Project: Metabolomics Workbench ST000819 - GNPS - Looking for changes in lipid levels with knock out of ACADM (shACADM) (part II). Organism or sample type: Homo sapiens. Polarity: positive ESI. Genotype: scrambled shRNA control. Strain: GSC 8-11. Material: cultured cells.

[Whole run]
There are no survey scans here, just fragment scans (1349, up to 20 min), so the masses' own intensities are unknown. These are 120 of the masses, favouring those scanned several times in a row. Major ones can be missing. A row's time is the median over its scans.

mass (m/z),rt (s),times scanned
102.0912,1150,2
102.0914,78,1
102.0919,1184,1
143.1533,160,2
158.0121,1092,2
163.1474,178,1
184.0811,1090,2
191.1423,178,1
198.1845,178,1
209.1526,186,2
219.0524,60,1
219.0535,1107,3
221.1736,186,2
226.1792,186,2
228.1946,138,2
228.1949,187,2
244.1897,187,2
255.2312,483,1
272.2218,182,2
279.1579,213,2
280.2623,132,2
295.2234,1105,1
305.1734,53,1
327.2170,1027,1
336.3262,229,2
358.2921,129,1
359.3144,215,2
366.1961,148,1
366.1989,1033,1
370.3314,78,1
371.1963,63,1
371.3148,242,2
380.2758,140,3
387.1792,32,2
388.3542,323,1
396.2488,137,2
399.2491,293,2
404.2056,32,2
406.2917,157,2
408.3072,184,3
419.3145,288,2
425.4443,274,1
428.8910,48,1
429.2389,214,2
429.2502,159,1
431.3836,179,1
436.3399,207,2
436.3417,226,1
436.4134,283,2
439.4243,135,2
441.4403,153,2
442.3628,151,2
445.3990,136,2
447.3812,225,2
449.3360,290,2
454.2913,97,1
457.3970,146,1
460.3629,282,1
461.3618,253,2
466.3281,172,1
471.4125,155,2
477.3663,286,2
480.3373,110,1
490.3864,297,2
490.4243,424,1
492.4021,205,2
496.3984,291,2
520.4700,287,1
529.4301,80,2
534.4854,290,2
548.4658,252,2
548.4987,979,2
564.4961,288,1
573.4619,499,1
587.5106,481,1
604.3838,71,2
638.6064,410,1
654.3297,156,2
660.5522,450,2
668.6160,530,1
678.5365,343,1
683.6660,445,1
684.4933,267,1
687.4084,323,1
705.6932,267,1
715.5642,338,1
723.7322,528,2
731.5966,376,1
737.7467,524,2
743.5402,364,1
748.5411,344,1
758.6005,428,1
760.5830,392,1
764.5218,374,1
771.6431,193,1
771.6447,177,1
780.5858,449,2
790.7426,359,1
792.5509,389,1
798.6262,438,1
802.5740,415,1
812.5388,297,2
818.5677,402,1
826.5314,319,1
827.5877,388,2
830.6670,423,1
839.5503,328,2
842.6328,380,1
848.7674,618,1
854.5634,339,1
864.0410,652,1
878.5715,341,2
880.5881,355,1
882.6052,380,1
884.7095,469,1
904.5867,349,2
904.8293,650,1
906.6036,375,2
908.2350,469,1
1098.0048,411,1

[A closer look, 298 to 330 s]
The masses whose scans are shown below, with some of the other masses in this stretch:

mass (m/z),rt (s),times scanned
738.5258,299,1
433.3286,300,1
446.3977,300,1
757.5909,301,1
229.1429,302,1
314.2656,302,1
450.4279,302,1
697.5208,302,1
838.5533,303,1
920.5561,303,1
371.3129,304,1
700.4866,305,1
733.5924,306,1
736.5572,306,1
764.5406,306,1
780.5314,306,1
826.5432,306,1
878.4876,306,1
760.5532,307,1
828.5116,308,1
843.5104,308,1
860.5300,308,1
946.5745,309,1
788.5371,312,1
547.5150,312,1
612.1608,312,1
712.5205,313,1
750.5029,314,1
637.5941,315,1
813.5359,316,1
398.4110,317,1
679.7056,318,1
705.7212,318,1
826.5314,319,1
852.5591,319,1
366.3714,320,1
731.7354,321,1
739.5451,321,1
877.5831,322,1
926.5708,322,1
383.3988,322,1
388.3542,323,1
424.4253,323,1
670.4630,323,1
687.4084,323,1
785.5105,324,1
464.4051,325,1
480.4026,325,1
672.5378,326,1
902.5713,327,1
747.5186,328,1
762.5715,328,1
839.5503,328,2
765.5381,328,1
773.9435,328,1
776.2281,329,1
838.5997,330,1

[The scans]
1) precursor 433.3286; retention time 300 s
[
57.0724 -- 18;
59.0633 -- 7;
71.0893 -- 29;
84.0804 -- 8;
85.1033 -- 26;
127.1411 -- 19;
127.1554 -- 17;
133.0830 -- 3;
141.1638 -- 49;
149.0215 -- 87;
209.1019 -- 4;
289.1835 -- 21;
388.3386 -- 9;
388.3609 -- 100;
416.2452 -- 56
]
Small ions: 141.1638 C10H21+, 84.0804 C5H10N+.

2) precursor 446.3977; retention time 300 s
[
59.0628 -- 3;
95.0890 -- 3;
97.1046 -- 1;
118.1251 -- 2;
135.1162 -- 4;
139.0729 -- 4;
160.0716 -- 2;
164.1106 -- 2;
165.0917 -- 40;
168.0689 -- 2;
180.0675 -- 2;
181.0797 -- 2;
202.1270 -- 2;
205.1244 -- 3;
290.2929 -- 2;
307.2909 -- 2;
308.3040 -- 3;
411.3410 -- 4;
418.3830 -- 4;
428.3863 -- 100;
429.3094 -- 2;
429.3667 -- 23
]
Ion formula probably C29H52NO2+. Another ion of the same compound would help confirm this. (p = 0.87).
Annotated peaks: 428.3863 = C29H50NO+ (loss of H2O); 135.1162 = C10H15+

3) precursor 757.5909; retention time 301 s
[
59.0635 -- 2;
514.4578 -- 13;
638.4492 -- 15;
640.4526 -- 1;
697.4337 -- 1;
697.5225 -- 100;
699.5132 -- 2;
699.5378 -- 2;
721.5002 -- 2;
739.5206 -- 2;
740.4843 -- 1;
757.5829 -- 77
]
Formula candidates: C42H81N2O9+ 0.09.

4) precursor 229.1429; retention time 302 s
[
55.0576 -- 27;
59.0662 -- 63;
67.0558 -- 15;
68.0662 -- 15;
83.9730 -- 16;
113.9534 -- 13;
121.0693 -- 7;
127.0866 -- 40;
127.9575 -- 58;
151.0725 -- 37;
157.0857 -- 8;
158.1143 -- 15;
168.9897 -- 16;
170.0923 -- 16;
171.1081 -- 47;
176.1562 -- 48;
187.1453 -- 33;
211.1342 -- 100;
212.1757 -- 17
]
Small ions: 157.0857 C8H13O3+.

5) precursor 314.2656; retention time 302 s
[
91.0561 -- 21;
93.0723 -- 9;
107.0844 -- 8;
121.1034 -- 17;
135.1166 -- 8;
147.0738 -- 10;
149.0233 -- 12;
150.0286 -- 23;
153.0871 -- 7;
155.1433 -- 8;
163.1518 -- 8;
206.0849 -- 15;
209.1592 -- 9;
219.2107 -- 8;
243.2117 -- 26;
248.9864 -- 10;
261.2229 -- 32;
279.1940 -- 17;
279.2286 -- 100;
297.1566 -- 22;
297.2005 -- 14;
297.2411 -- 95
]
Precursor loses H2O + NH3 to 279.2286. Small ions: 107.0844 C8H11+.

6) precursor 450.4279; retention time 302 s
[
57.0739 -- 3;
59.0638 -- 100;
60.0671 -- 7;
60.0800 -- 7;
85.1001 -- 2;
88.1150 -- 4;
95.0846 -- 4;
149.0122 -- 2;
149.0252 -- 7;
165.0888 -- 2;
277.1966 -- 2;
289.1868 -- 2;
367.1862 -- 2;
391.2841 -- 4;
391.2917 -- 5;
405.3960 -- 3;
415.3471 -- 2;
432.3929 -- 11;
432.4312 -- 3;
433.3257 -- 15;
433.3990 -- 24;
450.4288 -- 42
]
Ion formula probably C29H56NO2+.

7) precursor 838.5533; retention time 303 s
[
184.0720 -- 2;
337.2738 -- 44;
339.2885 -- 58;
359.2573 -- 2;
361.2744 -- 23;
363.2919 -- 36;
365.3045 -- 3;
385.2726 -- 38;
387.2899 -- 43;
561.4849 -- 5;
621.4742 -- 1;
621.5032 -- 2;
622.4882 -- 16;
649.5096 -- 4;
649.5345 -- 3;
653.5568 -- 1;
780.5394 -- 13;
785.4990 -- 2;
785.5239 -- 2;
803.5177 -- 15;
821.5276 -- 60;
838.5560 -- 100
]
The ion is C46H81NO10P+. (p = 0.92). Likely class: Glycerophospholipids.
Annotated peaks: 838.5560 = C46H81NO10P+ precursor; 821.5276 = C46H78O10P+ (loss of NH3); 803.5177 = C46H76O9P+ (loss of H2O + NH3); 561.4849 = C36H65O4+; 387.2899 = C25H39O3+; 385.2726 = C25H37O3+; 365.3045 = C23H41O3+; 363.2919 = C26H37N+•; 361.2744 = C23H37O3+; 339.2885 = C21H39O3+; 337.2738 = C21H37O3+

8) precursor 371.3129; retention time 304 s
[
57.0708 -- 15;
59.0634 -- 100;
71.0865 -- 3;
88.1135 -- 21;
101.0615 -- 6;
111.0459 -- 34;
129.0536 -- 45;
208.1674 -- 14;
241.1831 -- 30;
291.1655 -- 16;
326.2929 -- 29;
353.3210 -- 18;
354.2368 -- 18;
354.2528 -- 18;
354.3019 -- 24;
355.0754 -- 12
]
Ion formula probably C22H43O4+. The call may need more than this one scan.

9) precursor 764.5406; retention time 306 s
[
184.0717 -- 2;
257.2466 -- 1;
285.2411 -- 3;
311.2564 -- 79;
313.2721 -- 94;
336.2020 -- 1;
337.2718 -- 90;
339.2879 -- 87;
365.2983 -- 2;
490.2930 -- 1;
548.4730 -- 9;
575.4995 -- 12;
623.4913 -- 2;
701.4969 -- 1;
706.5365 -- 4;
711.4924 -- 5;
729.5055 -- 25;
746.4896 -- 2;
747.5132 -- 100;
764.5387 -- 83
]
Ion formula probably C40H79NO10P+.
Annotated peaks: 764.5387 = C40H79NO10P+ precursor; 747.5132 = C40H76O10P+ (loss of NH3); 729.5055 = C40H74O9P+ (loss of H2O + NH3); 711.4924 = C40H72O8P+ (loss of 2 H2O + NH3); 575.4995 = C37H67O4+; 339.2879 = C21H39O3+; 337.2718 = C21H37O3+; 313.2721 = C19H37O3+; 311.2564 = C19H35O3+

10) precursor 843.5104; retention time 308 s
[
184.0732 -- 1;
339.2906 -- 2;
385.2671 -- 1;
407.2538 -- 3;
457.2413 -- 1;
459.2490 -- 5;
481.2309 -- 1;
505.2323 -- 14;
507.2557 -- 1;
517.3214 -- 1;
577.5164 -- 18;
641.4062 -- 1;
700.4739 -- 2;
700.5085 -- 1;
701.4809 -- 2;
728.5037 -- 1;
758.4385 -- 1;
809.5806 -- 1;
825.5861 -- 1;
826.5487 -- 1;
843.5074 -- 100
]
C46H77NaO10P+; most likely C46H77O10P as [M+Na]+. No structure assigned. (p = 0.90) Likely class: Glycerophospholipids.

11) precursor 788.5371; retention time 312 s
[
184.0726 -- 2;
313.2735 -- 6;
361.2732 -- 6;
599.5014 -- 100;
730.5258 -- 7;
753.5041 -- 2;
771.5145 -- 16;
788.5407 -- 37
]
Level 3: PG 36:4 | C42H75O10P | [M+NH4]+.
Annotated peaks: 788.5407 = C42H79NO10P+ precursor; 771.5145 = C42H76O10P+ (loss of NH3); 599.5014 = C39H67O4+; 361.2732 = C23H37O3+; 313.2735 = C19H37O3+

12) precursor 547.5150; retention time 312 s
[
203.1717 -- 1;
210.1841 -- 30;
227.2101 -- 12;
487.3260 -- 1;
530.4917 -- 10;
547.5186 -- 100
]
Formula candidates: C35H67N2O2+ 0.78. Assuming C35H67N2O2+: assigned ions: 530.4917 C35H64NO2+, 227.2101 C13H27N2O+, 210.1841 C13H24NO+.

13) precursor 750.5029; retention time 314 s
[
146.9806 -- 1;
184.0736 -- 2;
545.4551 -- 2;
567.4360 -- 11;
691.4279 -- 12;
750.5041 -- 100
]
C40H74NNaO8P+; most likely C40H74NO8P as [M+Na]+. No structure assigned. (p = 0.98). Likely class: Glycerophospholipids.
Annotated peaks: 750.5041 = C40H74NNaO8P+ precursor; 691.4279 = C37H65NaO8P+ (loss of C3H9N); 146.9806 = C2H5NaO4P+

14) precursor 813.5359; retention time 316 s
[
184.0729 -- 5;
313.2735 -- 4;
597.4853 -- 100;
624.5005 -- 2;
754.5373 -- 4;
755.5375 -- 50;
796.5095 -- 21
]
Ion formula probably C46H79NaO8P+. Another ion of the same compound would help confirm this. (p = 0.52)

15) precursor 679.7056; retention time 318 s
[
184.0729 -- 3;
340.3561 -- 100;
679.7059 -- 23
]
Ion formula probably C44H91N2O2+. (p = 0.58).
Annotated peaks: 679.7059 = C44H91N2O2+ precursor; 340.3561 = C22H46NO+

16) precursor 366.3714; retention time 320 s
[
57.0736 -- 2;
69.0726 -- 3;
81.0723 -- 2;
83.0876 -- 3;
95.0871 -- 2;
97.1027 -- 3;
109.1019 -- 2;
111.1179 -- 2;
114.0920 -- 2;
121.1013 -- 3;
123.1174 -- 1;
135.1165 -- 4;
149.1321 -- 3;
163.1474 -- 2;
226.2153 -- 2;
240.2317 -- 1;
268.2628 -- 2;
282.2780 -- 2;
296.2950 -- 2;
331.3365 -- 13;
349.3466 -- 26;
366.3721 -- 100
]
The ion is C24H48NO+. (p = 1.00). Likely class: Fatty Acyls.
Annotated peaks: 366.3721 = C24H48NO+ precursor; 349.3466 = C24H45O+ (loss of NH3); 331.3365 = C24H43+ (loss of H2O + NH3); 296.2950 = C19H38NO+ (loss of C5H10); 282.2780 = C18H36NO+ (loss of C6H12); 268.2628 = C17H34NO+ (loss of C7H14); 240.2317 = C15H30NO+; 226.2153 = C14H28NO+; 163.1474 = C12H19+; 149.1321 = C11H17+; 135.1165 = C10H15+; 123.1174 = C9H15+; 121.1013 = C9H13+

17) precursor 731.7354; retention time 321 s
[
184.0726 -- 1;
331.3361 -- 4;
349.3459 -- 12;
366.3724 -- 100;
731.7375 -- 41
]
Ion formula probably C48H95N2O2+. (p = 0.89).
Annotated peaks: 731.7375 = C48H95N2O2+ precursor; 366.3724 = C24H48NO+; 349.3459 = C24H45O+; 331.3361 = C24H43+

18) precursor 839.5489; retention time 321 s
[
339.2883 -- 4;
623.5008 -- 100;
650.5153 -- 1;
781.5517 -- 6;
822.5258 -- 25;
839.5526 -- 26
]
Ion formula probably C48H81NaO8P+. Another ion of the same compound would help confirm this. (p = 0.53)

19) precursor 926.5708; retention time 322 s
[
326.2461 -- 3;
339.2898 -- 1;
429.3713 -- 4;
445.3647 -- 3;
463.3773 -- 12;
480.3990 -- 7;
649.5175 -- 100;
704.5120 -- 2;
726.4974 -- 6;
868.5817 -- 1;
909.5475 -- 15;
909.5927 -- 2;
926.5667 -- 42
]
PI 40:7, C49H81O13P, [M+NH4]+; phosphatidylinositol by its class-specific fragments.
Annotated peaks: 926.5667 = C49H85NO13P+ precursor; 909.5475 = C49H82O13P+ (loss of NH3); 463.3773 = C29H51O4+

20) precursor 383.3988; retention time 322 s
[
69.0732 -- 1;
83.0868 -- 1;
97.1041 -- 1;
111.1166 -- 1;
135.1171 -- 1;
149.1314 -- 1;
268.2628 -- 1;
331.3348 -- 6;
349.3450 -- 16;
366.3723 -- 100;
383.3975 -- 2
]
The ion is C24H51N2O+. (p = 0.98).
Annotated peaks: 383.3975 = C24H51N2O+ precursor; 366.3723 = C24H48NO+ (loss of NH3)

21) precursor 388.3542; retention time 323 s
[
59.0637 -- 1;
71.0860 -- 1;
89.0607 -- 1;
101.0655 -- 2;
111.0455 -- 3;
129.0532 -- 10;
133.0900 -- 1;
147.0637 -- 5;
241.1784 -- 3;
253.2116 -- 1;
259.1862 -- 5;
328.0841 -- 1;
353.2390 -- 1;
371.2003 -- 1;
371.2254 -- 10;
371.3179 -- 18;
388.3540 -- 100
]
The ion is C24H47NNaO+. Another ion of the same compound would help confirm this.

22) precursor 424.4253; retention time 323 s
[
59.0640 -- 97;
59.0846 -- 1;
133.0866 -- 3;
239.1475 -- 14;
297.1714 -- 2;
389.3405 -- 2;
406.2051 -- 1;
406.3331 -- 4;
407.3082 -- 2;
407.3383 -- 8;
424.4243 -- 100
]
The ion is C26H54N3O+. Another ion of the same compound would help confirm this. Some main peaks are unassigned, so the spectrum may be mixed.

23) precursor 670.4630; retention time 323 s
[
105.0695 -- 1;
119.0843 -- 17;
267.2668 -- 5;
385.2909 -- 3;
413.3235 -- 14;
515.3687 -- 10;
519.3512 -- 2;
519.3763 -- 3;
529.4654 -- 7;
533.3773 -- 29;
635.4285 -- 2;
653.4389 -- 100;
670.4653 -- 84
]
C40H64NO7+; most likely C40H60O7 as [M+NH4]+. No structure assigned. (p = 0.78).
Annotated peaks: 670.4653 = C40H64NO7+ precursor; 653.4389 = C40H61O7+ (loss of NH3); 515.3687 = C32H51O5+; 413.3235 = C24H45O5+; 267.2668 = C18H35O+; 119.0843 = C9H11+

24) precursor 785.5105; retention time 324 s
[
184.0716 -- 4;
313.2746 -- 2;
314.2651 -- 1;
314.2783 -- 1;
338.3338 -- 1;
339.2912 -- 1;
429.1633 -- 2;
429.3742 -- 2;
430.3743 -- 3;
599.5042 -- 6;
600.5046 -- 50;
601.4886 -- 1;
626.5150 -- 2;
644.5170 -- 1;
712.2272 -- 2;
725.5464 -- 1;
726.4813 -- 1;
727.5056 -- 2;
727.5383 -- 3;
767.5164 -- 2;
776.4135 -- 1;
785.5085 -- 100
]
Ion formula probably C42H75NO10P+. The selected precursor is its M+1 isotope peak. (p = 0.60)

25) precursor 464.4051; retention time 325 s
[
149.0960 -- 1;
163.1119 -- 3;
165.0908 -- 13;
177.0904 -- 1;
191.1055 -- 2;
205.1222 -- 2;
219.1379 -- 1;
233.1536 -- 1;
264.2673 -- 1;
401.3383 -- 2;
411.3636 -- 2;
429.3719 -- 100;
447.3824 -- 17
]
C29H54NO3+; most likely C29H50O3 as [M+NH4]+. No structure assigned. (p = 0.87). Likely class: Prenol lipids.
Annotated peaks: 447.3824 = C29H51O3+ (loss of NH3); 429.3719 = C29H49O2+ (loss of H2O + NH3); 165.0908 = C10H13O2+

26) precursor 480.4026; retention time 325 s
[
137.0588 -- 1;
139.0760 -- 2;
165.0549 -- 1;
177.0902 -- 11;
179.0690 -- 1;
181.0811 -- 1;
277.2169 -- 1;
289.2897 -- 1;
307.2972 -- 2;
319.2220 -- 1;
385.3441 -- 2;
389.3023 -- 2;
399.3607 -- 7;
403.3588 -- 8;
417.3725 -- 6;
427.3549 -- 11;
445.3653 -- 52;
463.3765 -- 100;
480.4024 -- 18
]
The ion is C29H54NO4+. (p = 1.00).
Annotated peaks: 480.4024 = C29H54NO4+ precursor; 463.3765 = C29H51O4+ (loss of NH3); 445.3653 = C29H49O3+ (loss of H2O + NH3); 427.3549 = C29H47O2+ (loss of 2 H2O + NH3); 417.3725 = C28H49O2+ (loss of CH5NO2); 399.3607 = C28H47O+; 177.0902 = C11H13O2+

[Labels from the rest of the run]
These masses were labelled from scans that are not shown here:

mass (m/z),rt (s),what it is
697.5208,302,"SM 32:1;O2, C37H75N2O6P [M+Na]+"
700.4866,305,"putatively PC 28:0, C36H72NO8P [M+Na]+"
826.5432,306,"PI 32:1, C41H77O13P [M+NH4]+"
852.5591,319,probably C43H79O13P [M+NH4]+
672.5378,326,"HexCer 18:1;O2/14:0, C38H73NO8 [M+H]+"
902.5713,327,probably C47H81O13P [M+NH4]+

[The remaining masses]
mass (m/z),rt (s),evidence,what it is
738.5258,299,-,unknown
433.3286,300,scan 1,unknown
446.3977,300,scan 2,tentatively C29H52NO2+
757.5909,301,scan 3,unknown
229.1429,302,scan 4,unknown
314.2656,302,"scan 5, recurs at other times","unknown (perhaps background, or a peak's tail)"
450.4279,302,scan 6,tentatively C29H56NO2+
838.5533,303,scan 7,C46H81NO10P+
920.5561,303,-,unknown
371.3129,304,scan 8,tentatively C22H43O4+
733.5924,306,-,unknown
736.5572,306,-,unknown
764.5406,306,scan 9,tentatively C40H79NO10P+
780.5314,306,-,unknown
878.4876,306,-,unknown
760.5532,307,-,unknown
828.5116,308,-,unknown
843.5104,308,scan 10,probably C46H77O10P [M+Na]+
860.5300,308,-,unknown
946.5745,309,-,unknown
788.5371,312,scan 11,"PG 36:4 or its isomer BMP, C42H75O10P [M+NH4]+"
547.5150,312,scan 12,unknown
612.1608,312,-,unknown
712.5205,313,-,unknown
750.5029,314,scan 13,probably C40H74NO8P [M+Na]+
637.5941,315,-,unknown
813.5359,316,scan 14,tentatively C46H79NaO8P+
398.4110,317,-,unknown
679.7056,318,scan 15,tentatively C44H91N2O2+
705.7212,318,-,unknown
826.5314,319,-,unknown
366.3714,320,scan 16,C24H48NO+
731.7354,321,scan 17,tentatively C48H95N2O2+
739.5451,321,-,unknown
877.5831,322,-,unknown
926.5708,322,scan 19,"PI 40:7, C49H81O13P [M+NH4]+"
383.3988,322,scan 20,C24H51N2O+
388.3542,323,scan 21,probably C24H47NNaO+
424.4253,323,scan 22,probably C26H54N3O+ (the spectrum may be mixed)
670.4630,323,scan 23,probably C40H60O7 [M+NH4]+
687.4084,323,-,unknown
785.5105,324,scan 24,perhaps an isotope peak of C42H75NO10P+
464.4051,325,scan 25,probably C29H50O3 [M+NH4]+
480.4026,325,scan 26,C29H54NO4+
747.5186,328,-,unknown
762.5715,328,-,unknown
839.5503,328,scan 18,tentatively C48H81NaO8P+
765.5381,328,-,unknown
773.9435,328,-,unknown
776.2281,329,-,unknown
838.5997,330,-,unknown